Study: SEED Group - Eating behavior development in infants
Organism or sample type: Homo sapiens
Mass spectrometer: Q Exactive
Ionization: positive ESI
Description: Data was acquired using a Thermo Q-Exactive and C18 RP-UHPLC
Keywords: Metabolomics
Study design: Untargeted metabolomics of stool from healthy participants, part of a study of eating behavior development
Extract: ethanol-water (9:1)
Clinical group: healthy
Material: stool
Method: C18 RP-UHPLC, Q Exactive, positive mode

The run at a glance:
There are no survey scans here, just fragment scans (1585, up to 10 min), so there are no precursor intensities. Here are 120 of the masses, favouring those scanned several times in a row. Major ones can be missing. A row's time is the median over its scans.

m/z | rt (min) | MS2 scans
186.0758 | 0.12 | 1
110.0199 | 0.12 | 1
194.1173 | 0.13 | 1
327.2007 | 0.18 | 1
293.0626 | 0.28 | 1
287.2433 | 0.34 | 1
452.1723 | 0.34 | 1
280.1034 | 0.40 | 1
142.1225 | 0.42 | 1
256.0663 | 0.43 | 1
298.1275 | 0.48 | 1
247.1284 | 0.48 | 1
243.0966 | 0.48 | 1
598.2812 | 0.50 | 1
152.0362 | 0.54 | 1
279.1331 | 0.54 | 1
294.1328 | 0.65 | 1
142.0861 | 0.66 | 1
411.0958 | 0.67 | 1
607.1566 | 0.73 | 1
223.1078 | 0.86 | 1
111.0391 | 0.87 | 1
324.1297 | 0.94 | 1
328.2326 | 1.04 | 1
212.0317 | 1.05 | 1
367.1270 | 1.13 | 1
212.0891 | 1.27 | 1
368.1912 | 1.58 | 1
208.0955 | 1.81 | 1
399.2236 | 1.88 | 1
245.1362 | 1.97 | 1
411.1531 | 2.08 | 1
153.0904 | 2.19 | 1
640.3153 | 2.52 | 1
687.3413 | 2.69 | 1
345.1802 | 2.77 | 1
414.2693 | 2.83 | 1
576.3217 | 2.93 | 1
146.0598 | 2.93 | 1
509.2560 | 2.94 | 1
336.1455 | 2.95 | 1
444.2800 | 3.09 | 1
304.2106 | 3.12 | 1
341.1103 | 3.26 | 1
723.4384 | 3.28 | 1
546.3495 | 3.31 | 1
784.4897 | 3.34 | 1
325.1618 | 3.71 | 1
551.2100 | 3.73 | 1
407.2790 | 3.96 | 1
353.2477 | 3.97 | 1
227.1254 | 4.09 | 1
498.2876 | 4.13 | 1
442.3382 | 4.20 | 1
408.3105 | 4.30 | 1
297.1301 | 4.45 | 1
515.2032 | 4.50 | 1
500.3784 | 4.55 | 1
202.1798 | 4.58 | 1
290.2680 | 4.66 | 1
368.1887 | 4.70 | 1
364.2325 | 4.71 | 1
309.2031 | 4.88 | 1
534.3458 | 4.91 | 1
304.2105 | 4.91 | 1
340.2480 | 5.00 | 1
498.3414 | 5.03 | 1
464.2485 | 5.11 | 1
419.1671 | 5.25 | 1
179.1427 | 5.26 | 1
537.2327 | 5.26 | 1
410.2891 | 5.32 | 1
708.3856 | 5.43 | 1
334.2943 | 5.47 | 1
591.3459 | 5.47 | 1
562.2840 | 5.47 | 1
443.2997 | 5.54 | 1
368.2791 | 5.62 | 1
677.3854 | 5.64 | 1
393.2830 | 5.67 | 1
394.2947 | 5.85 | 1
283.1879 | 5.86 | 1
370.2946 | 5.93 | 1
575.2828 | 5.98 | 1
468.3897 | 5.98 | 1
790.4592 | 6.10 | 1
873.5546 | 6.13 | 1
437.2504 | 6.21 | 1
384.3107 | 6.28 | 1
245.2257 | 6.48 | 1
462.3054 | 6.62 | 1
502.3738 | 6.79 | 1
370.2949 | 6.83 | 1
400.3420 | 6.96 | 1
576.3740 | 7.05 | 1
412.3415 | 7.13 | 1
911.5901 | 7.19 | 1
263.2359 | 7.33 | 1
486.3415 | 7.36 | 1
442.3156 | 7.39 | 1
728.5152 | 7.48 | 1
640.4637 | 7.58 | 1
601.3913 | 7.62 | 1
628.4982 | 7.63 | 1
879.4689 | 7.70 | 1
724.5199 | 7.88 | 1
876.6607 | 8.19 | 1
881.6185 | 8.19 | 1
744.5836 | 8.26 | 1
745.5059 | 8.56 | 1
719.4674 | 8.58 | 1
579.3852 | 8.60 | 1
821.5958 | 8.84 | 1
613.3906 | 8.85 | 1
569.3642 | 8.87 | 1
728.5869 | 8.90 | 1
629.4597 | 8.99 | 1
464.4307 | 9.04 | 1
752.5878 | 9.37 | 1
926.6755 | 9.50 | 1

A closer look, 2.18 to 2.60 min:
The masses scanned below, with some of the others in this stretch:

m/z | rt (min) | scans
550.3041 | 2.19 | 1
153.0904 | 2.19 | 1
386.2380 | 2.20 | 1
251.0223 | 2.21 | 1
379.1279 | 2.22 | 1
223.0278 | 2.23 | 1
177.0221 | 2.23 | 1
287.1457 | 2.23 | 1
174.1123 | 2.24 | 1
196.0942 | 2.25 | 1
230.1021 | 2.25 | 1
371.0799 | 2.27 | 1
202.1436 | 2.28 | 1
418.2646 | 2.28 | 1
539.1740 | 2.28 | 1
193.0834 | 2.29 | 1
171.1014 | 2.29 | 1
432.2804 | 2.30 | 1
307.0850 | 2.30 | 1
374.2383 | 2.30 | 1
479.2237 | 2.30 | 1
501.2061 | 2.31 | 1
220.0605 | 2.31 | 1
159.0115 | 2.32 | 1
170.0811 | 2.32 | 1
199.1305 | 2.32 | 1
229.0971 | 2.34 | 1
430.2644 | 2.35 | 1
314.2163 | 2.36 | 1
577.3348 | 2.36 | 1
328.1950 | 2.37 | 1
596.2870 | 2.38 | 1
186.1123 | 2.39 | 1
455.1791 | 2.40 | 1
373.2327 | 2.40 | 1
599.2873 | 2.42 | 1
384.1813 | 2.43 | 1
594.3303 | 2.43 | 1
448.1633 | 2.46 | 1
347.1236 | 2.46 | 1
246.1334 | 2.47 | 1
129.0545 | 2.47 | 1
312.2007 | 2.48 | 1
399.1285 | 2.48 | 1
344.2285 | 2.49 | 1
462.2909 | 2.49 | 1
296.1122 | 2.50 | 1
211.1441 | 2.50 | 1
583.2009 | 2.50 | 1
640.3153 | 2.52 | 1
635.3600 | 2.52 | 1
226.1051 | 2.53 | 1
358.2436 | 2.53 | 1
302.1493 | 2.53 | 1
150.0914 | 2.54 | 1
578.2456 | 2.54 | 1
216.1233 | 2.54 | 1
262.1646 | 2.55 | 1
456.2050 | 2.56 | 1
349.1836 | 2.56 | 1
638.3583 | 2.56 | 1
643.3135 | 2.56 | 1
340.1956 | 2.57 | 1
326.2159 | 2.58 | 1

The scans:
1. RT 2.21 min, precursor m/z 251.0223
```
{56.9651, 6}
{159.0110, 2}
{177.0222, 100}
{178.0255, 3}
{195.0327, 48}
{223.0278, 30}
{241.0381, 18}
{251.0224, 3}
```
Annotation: Reads as calcium adduct ion (CaC10H11O5+).

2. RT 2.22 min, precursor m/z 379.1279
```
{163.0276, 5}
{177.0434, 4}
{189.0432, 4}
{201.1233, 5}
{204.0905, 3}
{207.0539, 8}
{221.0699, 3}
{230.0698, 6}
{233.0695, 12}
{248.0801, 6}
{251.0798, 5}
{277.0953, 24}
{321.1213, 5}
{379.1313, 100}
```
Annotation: Likely metal adduct ion.

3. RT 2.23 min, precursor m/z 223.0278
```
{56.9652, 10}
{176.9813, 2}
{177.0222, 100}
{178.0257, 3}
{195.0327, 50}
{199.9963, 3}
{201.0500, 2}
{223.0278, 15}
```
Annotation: Reads as calcium adduct ion (CaC9H11O4+).

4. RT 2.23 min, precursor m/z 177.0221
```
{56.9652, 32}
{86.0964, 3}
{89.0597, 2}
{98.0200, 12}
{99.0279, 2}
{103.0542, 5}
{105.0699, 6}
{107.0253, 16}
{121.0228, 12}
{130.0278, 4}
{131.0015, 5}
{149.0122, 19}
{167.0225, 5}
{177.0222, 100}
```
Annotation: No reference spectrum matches. Formula: undetermined. Small ions: 89.0597 C4H9O2+.

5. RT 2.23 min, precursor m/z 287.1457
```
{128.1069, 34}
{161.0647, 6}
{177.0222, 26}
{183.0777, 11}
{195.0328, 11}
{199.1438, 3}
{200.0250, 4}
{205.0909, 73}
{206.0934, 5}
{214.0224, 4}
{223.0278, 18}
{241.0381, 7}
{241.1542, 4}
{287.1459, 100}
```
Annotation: Best ion formula, uncertain: C12H24NaO6+. This ion alone may not settle the call. Much of the strong signal is not assigned to this ion.

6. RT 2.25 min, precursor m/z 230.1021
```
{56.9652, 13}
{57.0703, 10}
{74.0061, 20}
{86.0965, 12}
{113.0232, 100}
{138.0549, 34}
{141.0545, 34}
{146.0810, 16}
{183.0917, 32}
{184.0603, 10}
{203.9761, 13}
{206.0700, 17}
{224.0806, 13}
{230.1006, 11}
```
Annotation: Peaks explained: 146.0810 C6H12NO3+, 141.0545 C7H9O3+, 138.0549 C7H8NO2+, 113.0232 C5H5O3+. Likely formula C10H15NO5 ([M+H]+, ion C10H16NO5+). Likely class: Carboxylic acids and derivatives.

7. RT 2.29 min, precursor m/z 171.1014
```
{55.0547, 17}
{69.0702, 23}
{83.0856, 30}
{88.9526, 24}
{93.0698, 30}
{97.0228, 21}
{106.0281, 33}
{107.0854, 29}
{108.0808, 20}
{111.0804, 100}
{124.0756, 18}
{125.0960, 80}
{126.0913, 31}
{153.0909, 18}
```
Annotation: Assigned product ions: 125.0960 C8H13O+, 111.0804 C7H11O+, 107.0854 C8H11+, 93.0698 C7H9+, 83.0856 C6H11+, 69.0702 C5H9+. Ion formula C9H15O3+; adduct and structure open.

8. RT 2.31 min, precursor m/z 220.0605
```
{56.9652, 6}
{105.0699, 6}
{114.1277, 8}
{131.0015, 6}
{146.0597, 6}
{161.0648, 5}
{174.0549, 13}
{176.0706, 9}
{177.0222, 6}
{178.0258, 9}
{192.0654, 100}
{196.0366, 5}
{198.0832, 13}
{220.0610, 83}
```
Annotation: Assigned ions: 192.0654 C10H10NO3+, 174.0549 C10H8NO2+. Ion formula C11H10NO4+; adduct and structure open.
Structure candidates for C11H9NO4 [M+H]+, most likely first:
  4-hydroxy-8-methoxyquinoline-2-carboxylic acid, COc1cccc2c(O)cc(C(=O)O)nc12 0.28
  7-methoxy-1-oxo-2H-isoquinoline-3-carboxylic acid, COc1ccc2cc(C(=O)O)[nH]c(=O)c2c1 0.05
  not listed 0.67

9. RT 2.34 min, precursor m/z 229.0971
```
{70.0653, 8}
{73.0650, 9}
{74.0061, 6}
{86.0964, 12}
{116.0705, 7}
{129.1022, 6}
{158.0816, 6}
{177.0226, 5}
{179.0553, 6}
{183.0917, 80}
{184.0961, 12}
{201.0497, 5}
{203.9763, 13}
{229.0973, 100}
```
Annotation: Likely formula C13H12N2O2 ([M+H]+, ion C13H13N2O2+).

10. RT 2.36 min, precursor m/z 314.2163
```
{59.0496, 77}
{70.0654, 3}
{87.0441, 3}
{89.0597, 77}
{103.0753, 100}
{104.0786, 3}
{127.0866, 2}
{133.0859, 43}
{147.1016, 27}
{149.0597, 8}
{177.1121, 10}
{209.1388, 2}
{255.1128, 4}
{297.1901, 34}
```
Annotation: Peaks explained: 297.1901 C13H29O7+, 103.0753 C5H11O2+, 89.0597 C4H9O2+, 59.0496 C3H7O+. Likely hexaethylene glycol monomethyl ether, COCCOCCOCCOCCOCCOCCO (C13H28O7, [M+NH4]+). Likely class: Organooxygen compounds.
Structure candidates for C13H28O7 [M+NH4]+, most likely first:
  hexaethylene glycol monomethyl ether, COCCOCCOCCOCCOCCOCCO 0.78
  not listed 0.22

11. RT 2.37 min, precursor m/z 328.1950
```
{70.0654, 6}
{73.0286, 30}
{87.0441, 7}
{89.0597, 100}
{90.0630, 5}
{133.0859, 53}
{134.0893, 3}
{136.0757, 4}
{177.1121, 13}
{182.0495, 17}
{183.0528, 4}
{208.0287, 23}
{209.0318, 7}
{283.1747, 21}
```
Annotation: Fragment formulas: 89.0597 C4H9O2+, 73.0286 C3H5O2+. Likely O=COCCOCCOCCOCCOCCOCCO (C13H26O8, [M+NH4]+). Likely class: Carboxylic acids and derivatives.
Structure candidates for C13H26O8 [M+NH4]+, most likely first:
  O=COCCOCCOCCOCCOCCOCCO 0.73
  not listed 0.27

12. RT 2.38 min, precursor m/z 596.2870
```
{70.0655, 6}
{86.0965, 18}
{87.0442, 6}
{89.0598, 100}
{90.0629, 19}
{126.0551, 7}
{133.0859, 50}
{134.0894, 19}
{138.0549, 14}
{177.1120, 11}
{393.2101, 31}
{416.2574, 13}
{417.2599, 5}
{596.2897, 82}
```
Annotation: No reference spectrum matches. Formula: undetermined. Precursor loses C8H13NO5 to 393.2101. Small ions: 126.0551 C6H8NO2+, 89.0598 C4H9O2+, 87.0442 C4H7O2+, 86.0965 C5H12N+, 70.0655 C4H8N+. Often a marker: 89.0598 (polyethylene glycol unit), 86.0965 (leucine or isoleucine immonium); isomers are possible.

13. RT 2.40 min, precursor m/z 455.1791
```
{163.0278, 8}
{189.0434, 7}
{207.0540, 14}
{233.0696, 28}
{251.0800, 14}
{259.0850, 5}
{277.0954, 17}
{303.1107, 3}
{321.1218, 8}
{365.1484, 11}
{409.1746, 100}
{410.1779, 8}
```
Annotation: Likely metal adduct ion.

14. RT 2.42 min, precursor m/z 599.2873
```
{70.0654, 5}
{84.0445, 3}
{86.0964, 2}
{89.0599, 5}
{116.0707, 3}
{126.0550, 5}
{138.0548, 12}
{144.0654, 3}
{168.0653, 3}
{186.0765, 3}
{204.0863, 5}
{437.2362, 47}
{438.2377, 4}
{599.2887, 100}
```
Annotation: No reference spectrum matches. Formula: undetermined. Precursor loses C6H10O5 to 437.2362. Small ions: 126.0550 C6H8NO2+, 116.0707 C5H10NO2+, 89.0599 C4H9O2+, 84.0445 C4H6NO+, 70.0654 C4H8N+.

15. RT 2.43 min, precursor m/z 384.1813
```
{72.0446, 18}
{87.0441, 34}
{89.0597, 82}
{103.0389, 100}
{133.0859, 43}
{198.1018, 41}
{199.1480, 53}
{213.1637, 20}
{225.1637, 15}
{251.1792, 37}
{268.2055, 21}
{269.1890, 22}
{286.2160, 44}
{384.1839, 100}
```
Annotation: Fragments: 286.2160 C19H28NO+, 213.1637 C16H21+, 199.1480 C15H19+, 103.0389 C4H7O3+, 87.0441 C4H7O2+, 72.0446 C3H6NO+. Best ion formula, uncertain: C19H30NO5S+.
Structure candidates for C19H29NO5S [M+H]+, most likely first:
  CC12CCC3C(C(O)C=C4CC(OS(N)(=O)=O)CCC43C)C1CCC2=O 0.26
  not listed 0.74

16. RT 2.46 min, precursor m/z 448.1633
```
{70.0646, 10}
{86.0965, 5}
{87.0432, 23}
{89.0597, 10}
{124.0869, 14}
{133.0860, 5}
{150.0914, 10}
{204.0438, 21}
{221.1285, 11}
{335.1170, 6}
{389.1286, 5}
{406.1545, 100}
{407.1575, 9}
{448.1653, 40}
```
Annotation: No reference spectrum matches. Tentative formulas, best first: C21H27N3O6P+ 0.24. Precursor loses C2H2O to 406.1545. Small ions: 150.0914 C9H12NO+, 89.0597 C4H9O2+, 87.0432 C4H7O2+, 86.0965 C5H12N+, 70.0646 C4H8N+.

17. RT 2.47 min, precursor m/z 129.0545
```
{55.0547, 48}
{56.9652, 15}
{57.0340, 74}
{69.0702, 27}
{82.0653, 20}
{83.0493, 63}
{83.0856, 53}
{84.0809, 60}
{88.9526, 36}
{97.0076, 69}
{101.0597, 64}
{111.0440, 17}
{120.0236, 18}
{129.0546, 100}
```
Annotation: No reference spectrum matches. Formula: undetermined. Precursor loses H2O to 111.0440, CO to 101.0597, CH2O2 to 83.0493, C2H2O3 to 55.0547. Small ions: 101.0597 C5H9O2+, 83.0493 C5H7O+, 69.0702 C5H9+, 57.0340 C3H5O+, 55.0547 C4H7+.

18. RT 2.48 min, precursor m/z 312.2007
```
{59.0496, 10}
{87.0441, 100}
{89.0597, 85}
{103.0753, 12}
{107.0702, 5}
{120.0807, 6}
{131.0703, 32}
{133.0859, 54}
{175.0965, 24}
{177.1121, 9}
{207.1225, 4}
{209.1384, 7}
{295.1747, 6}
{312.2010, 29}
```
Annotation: Fragment formulas: 177.1121 C8H17O4+, 131.0703 C6H11O3+, 103.0753 C5H11O2+, 89.0597 C4H9O2+, 87.0441 C4H7O2+, 59.0496 C3H7O+. Likely formula C13H26O7 ([M+NH4]+, ion C13H30NO7+).
Structure candidates for C13H26O7 [M+NH4]+, most likely first:
  COCCOCCOCCOCCOCCC(=O)OC 0.29
  OCCOCCOCCOCCOCCOCC1CO1 0.04
  COCCOCCOCCOCCOCCOCC=O 0.04
  not listed 0.63

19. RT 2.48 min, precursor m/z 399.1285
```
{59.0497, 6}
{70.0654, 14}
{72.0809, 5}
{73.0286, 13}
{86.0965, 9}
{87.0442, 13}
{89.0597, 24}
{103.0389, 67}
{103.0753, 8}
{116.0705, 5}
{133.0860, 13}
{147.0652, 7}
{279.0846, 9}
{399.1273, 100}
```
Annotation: Reads as magnesium adduct ion (MgC18H21N3O6+).

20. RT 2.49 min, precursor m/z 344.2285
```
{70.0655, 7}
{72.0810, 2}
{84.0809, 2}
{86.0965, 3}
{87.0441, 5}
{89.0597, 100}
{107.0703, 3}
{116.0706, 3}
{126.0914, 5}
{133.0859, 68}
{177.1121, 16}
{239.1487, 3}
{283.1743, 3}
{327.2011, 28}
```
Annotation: Peaks explained: 327.2011 C14H31O8+, 177.1121 C8H17O4+, 89.0597 C4H9O2+. C14H30O8, seen as [M+NH4]+; assigned to heptaethylene glycol, OCCOCCOCCOCCOCCOCCOCCO. Likely class: Organooxygen compounds.
Structure candidates for C14H30O8 [M+NH4]+, most likely first:
  heptaethylene glycol, OCCOCCOCCOCCOCCOCCOCCO 0.95
  not listed 0.05

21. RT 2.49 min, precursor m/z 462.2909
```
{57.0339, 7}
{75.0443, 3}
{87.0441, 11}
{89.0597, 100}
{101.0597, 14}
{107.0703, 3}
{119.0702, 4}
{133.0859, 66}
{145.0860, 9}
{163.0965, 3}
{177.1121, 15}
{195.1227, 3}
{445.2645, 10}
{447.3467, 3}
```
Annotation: Fragment formulas: 177.1121 C8H17O4+, 101.0597 C5H9O2+, 89.0597 C4H9O2+. Likely formula C19H40O11 ([M+NH4]+, ion C19H44NO11+).
Structure candidates for C19H40O11 [M+NH4]+, most likely first:
  OCCOCCOCCOCCOCCOCCOCCOCCOCC(O)CO (in silico) 0.08
  OCCOCCOCCOCCOCCOCCOCCOCCOCCOCO 0.03
  not listed 0.89

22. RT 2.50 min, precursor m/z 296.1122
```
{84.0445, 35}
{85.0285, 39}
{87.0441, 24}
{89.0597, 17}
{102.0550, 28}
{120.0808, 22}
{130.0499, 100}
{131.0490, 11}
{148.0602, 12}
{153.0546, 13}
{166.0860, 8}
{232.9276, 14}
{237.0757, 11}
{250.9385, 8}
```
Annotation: Fragment formulas: 130.0499 C5H8NO3+, 120.0808 C8H10N+, 102.0550 C4H8NO2+, 87.0441 C4H7O2+, 85.0285 C4H5O2+, 84.0445 C4H6NO+. Likely formula C14H17NO6 ([M+H]+, ion C14H18NO6+). Likely class: Carboxylic acids and derivatives.
Structure candidates for C14H17NO6 [M+H]+, most likely first:
  O=C(O)CCC(NC(=O)C(O)Cc1ccccc1)C(=O)O (in silico) 0.13
  2-[[(1R)-1-carboxy-2-phenylethyl]amino]pentanedioic acid, O=C(O)CCC(NC(Cc1ccccc1)C(=O)O)C(=O)O 0.04
  not listed 0.83

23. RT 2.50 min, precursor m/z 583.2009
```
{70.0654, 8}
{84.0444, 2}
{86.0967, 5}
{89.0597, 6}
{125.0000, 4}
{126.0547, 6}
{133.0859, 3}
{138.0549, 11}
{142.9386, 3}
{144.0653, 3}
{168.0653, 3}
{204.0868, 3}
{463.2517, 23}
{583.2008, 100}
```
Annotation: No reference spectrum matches. Formula: undetermined. Small ions: 144.0653 C6H10NO3+, 138.0549 C7H8NO2+, 89.0597 C4H9O2+, 86.0967 C5H12N+, 70.0654 C4H8N+. Often a marker: 89.0597 (polyethylene glycol unit), 86.0967 (leucine or isoleucine immonium), 70.0654 (proline immonium); isomers are possible.

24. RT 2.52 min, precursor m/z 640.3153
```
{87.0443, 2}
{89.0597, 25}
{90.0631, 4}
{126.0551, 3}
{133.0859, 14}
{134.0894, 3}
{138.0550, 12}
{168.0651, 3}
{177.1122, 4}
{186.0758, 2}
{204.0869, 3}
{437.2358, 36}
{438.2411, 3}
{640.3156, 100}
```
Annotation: Likely formula C26H51NO15 ([M+Na]+, ion C26H51NNaO15+). This ion alone may not settle the call.

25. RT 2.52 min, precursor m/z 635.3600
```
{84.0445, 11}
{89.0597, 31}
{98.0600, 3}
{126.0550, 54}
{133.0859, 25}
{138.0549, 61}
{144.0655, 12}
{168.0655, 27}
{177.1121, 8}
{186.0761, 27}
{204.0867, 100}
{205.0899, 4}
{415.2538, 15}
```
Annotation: Appears at about the same time as scan 24, and together they fit one molecule, C26H51NO15, as [M+Na]+ there and [M+NH4]+ here. That would make the ion C26H55N2O15+.
Structure candidates for C26H51NO15 [M+NH4]+, most likely first:
  CC(=O)NC1C(OCCOCCOCCOCCOCCOCCOCCOCCOCCO)OC(CO)C(O)C1O (in silico) 0.17
  not listed 0.83

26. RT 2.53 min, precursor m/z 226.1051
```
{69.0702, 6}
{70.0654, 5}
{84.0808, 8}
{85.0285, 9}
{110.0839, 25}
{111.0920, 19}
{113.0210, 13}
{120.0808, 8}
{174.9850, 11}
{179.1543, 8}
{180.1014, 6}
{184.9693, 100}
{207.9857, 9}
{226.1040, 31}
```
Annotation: Ion formula C9H17NNaO4+; adduct and structure open. This ion alone may not settle the call.

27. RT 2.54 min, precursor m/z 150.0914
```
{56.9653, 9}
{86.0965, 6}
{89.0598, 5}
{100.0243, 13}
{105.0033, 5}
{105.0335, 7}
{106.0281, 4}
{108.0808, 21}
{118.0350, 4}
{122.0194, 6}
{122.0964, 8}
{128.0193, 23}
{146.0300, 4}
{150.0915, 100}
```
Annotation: Best ion formula, uncertain: C9H12NO+. This scan alone may not settle the call.

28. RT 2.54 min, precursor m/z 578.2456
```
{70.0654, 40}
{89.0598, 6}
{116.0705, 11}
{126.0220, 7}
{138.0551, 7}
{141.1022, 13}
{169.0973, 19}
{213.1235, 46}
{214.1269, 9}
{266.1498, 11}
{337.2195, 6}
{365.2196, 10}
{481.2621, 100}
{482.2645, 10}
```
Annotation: Best ion formula, uncertain: C20H45NNaO14S+. This ion alone may not settle the call.

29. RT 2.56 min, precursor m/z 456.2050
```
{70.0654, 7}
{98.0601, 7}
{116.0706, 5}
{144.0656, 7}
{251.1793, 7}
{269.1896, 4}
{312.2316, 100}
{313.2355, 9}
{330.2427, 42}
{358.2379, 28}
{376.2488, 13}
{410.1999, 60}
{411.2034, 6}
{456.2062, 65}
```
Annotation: Fragment formulas: 410.1999 C21H32NO5S+, 358.2379 C22H32NO3+, 330.2427 C21H32NO2+, 312.2316 C21H30NO+. Best ion formula, uncertain: C22H34NO7S+.

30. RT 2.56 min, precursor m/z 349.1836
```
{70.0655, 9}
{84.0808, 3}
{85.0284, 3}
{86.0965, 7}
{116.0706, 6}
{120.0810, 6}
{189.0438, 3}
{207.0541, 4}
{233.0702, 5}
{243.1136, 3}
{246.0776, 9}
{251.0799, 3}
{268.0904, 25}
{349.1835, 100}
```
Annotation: Comes out with scan 20, and the two masses fit one molecule, C14H30O8, as [M+NH4]+ there and [M+Na]+ here. From this scan alone: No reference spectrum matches. Formula: undetermined. Small ions: 120.0810 C8H10N+, 116.0706 C5H10NO2+, 86.0965 C5H12N+, 84.0808 C5H10N+, 70.0655 C4H8N+. Often a marker: 120.0810 (phenylalanine immonium), 86.0965 (leucine or isoleucine immonium), 70.0655 (proline immonium); isomers are possible.

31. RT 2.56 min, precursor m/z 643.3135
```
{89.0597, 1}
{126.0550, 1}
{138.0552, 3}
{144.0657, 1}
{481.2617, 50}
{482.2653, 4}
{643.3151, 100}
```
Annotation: Best ion formula, uncertain: C26H52NaO16+. This scan alone may not settle the call.

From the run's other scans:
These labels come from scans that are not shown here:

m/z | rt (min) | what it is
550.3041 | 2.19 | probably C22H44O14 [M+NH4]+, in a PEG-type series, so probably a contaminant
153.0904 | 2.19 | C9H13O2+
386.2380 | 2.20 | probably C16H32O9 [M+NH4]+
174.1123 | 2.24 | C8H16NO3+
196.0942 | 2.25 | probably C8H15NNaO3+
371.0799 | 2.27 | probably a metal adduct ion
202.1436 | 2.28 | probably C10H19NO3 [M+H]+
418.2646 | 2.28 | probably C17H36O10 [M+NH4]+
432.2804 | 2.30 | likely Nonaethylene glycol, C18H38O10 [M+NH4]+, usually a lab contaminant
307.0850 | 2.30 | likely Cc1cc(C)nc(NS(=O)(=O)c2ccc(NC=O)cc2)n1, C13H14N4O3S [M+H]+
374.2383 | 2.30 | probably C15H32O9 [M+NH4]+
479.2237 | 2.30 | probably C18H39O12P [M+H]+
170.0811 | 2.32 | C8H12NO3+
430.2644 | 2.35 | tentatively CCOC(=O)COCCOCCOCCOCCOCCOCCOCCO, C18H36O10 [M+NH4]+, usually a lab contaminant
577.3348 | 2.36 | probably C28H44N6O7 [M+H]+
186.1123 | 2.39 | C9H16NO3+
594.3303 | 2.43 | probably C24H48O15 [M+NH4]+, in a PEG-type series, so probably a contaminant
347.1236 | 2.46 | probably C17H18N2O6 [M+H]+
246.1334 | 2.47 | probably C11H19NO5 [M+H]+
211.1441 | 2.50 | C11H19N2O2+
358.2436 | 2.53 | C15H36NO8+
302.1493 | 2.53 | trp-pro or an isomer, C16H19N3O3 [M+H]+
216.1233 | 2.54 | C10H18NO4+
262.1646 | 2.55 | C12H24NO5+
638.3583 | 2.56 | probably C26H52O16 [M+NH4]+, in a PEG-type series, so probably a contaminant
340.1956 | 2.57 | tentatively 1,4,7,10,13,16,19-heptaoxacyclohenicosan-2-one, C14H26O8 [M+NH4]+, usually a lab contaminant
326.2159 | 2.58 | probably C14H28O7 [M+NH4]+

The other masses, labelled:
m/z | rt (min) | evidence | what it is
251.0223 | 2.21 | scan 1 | probably a calcium adduct ion
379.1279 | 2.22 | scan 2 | probably a metal adduct ion
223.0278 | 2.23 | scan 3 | probably a calcium adduct ion
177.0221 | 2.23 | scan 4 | unknown
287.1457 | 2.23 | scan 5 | tentatively C12H24NaO6+ (the spectrum may be mixed)
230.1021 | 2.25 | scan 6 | probably C10H15NO5 [M+H]+
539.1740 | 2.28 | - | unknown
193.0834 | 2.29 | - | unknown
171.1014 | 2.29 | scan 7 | C9H15O3+
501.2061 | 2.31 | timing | probably [M+Na]+ of the molecule that gives 479.2237 (C18H39O12P)
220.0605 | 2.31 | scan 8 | C11H10NO4+
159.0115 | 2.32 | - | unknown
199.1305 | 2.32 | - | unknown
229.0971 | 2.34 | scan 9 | probably C13H12N2O2 [M+H]+
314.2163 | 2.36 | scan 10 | likely hexaethylene glycol monomethyl ether, C13H28O7 [M+NH4]+, usually a lab contaminant
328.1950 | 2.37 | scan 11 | likely O=COCCOCCOCCOCCOCCOCCO, C13H26O8 [M+NH4]+, usually a lab contaminant
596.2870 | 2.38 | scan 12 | unknown
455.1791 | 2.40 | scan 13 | probably a metal adduct ion
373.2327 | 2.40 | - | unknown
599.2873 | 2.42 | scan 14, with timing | probably [M+Na]+ of the molecule that gives 594.3303 (C24H48O15), in a PEG-type series, so probably a contaminant
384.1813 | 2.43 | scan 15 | tentatively C19H30NO5S+
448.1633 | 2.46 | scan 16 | unknown
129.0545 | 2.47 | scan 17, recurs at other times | unknown (perhaps background, or a peak's tail)
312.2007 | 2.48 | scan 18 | probably C13H26O7 [M+NH4]+
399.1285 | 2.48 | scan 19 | probably a magnesium adduct ion
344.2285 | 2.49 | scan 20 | heptaethylene glycol, C14H30O8 [M+NH4]+, usually a lab contaminant
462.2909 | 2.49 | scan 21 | probably C19H40O11 [M+NH4]+
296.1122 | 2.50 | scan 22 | probably C14H17NO6 [M+H]+
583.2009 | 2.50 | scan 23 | unknown
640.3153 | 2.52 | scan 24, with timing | probably [M+Na]+ of the molecule that gives 635.3600 (C26H51NO15)
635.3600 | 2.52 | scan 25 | probably C26H51NO15 [M+NH4]+
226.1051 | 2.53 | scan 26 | probably C9H17NNaO4+
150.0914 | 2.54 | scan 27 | tentatively C9H12NO+
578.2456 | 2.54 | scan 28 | tentatively C20H45NNaO14S+
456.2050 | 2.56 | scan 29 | tentatively C22H34NO7S+
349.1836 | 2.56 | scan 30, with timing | probably [M+Na]+ of the molecule that gives 344.2285 (heptaethylene glycol), usually a lab contaminant
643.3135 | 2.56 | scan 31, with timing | probably [M+Na]+ of the molecule that gives 638.3583 (C26H52O16), in a PEG-type series, so probably a contaminant

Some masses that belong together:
- At 2.30 min, 2 masses probably come from one molecule, C18H39O12P: 479.2237 [M+H]+ and 501.2061 [M+Na]+.
- At 2.43 min, 2 masses probably come from one molecule, C24H48O15, in a PEG-type series, so probably a contaminant: 594.3303 [M+NH4]+ and 599.2873 [M+Na]+.
- At 2.49 min, 2 masses probably come from one molecule, heptaethylene glycol (C14H30O8), usually a lab contaminant: 344.2285 [M+NH4]+ and 349.1836 [M+Na]+.
- At 2.52 min, 2 masses probably come from one molecule, C26H51NO15: 635.3600 [M+NH4]+ and 640.3153 [M+Na]+.
- At 2.56 min, 2 masses probably come from one molecule, C26H52O16, in a PEG-type series, so probably a contaminant: 638.3583 [M+NH4]+ and 643.3135 [M+Na]+.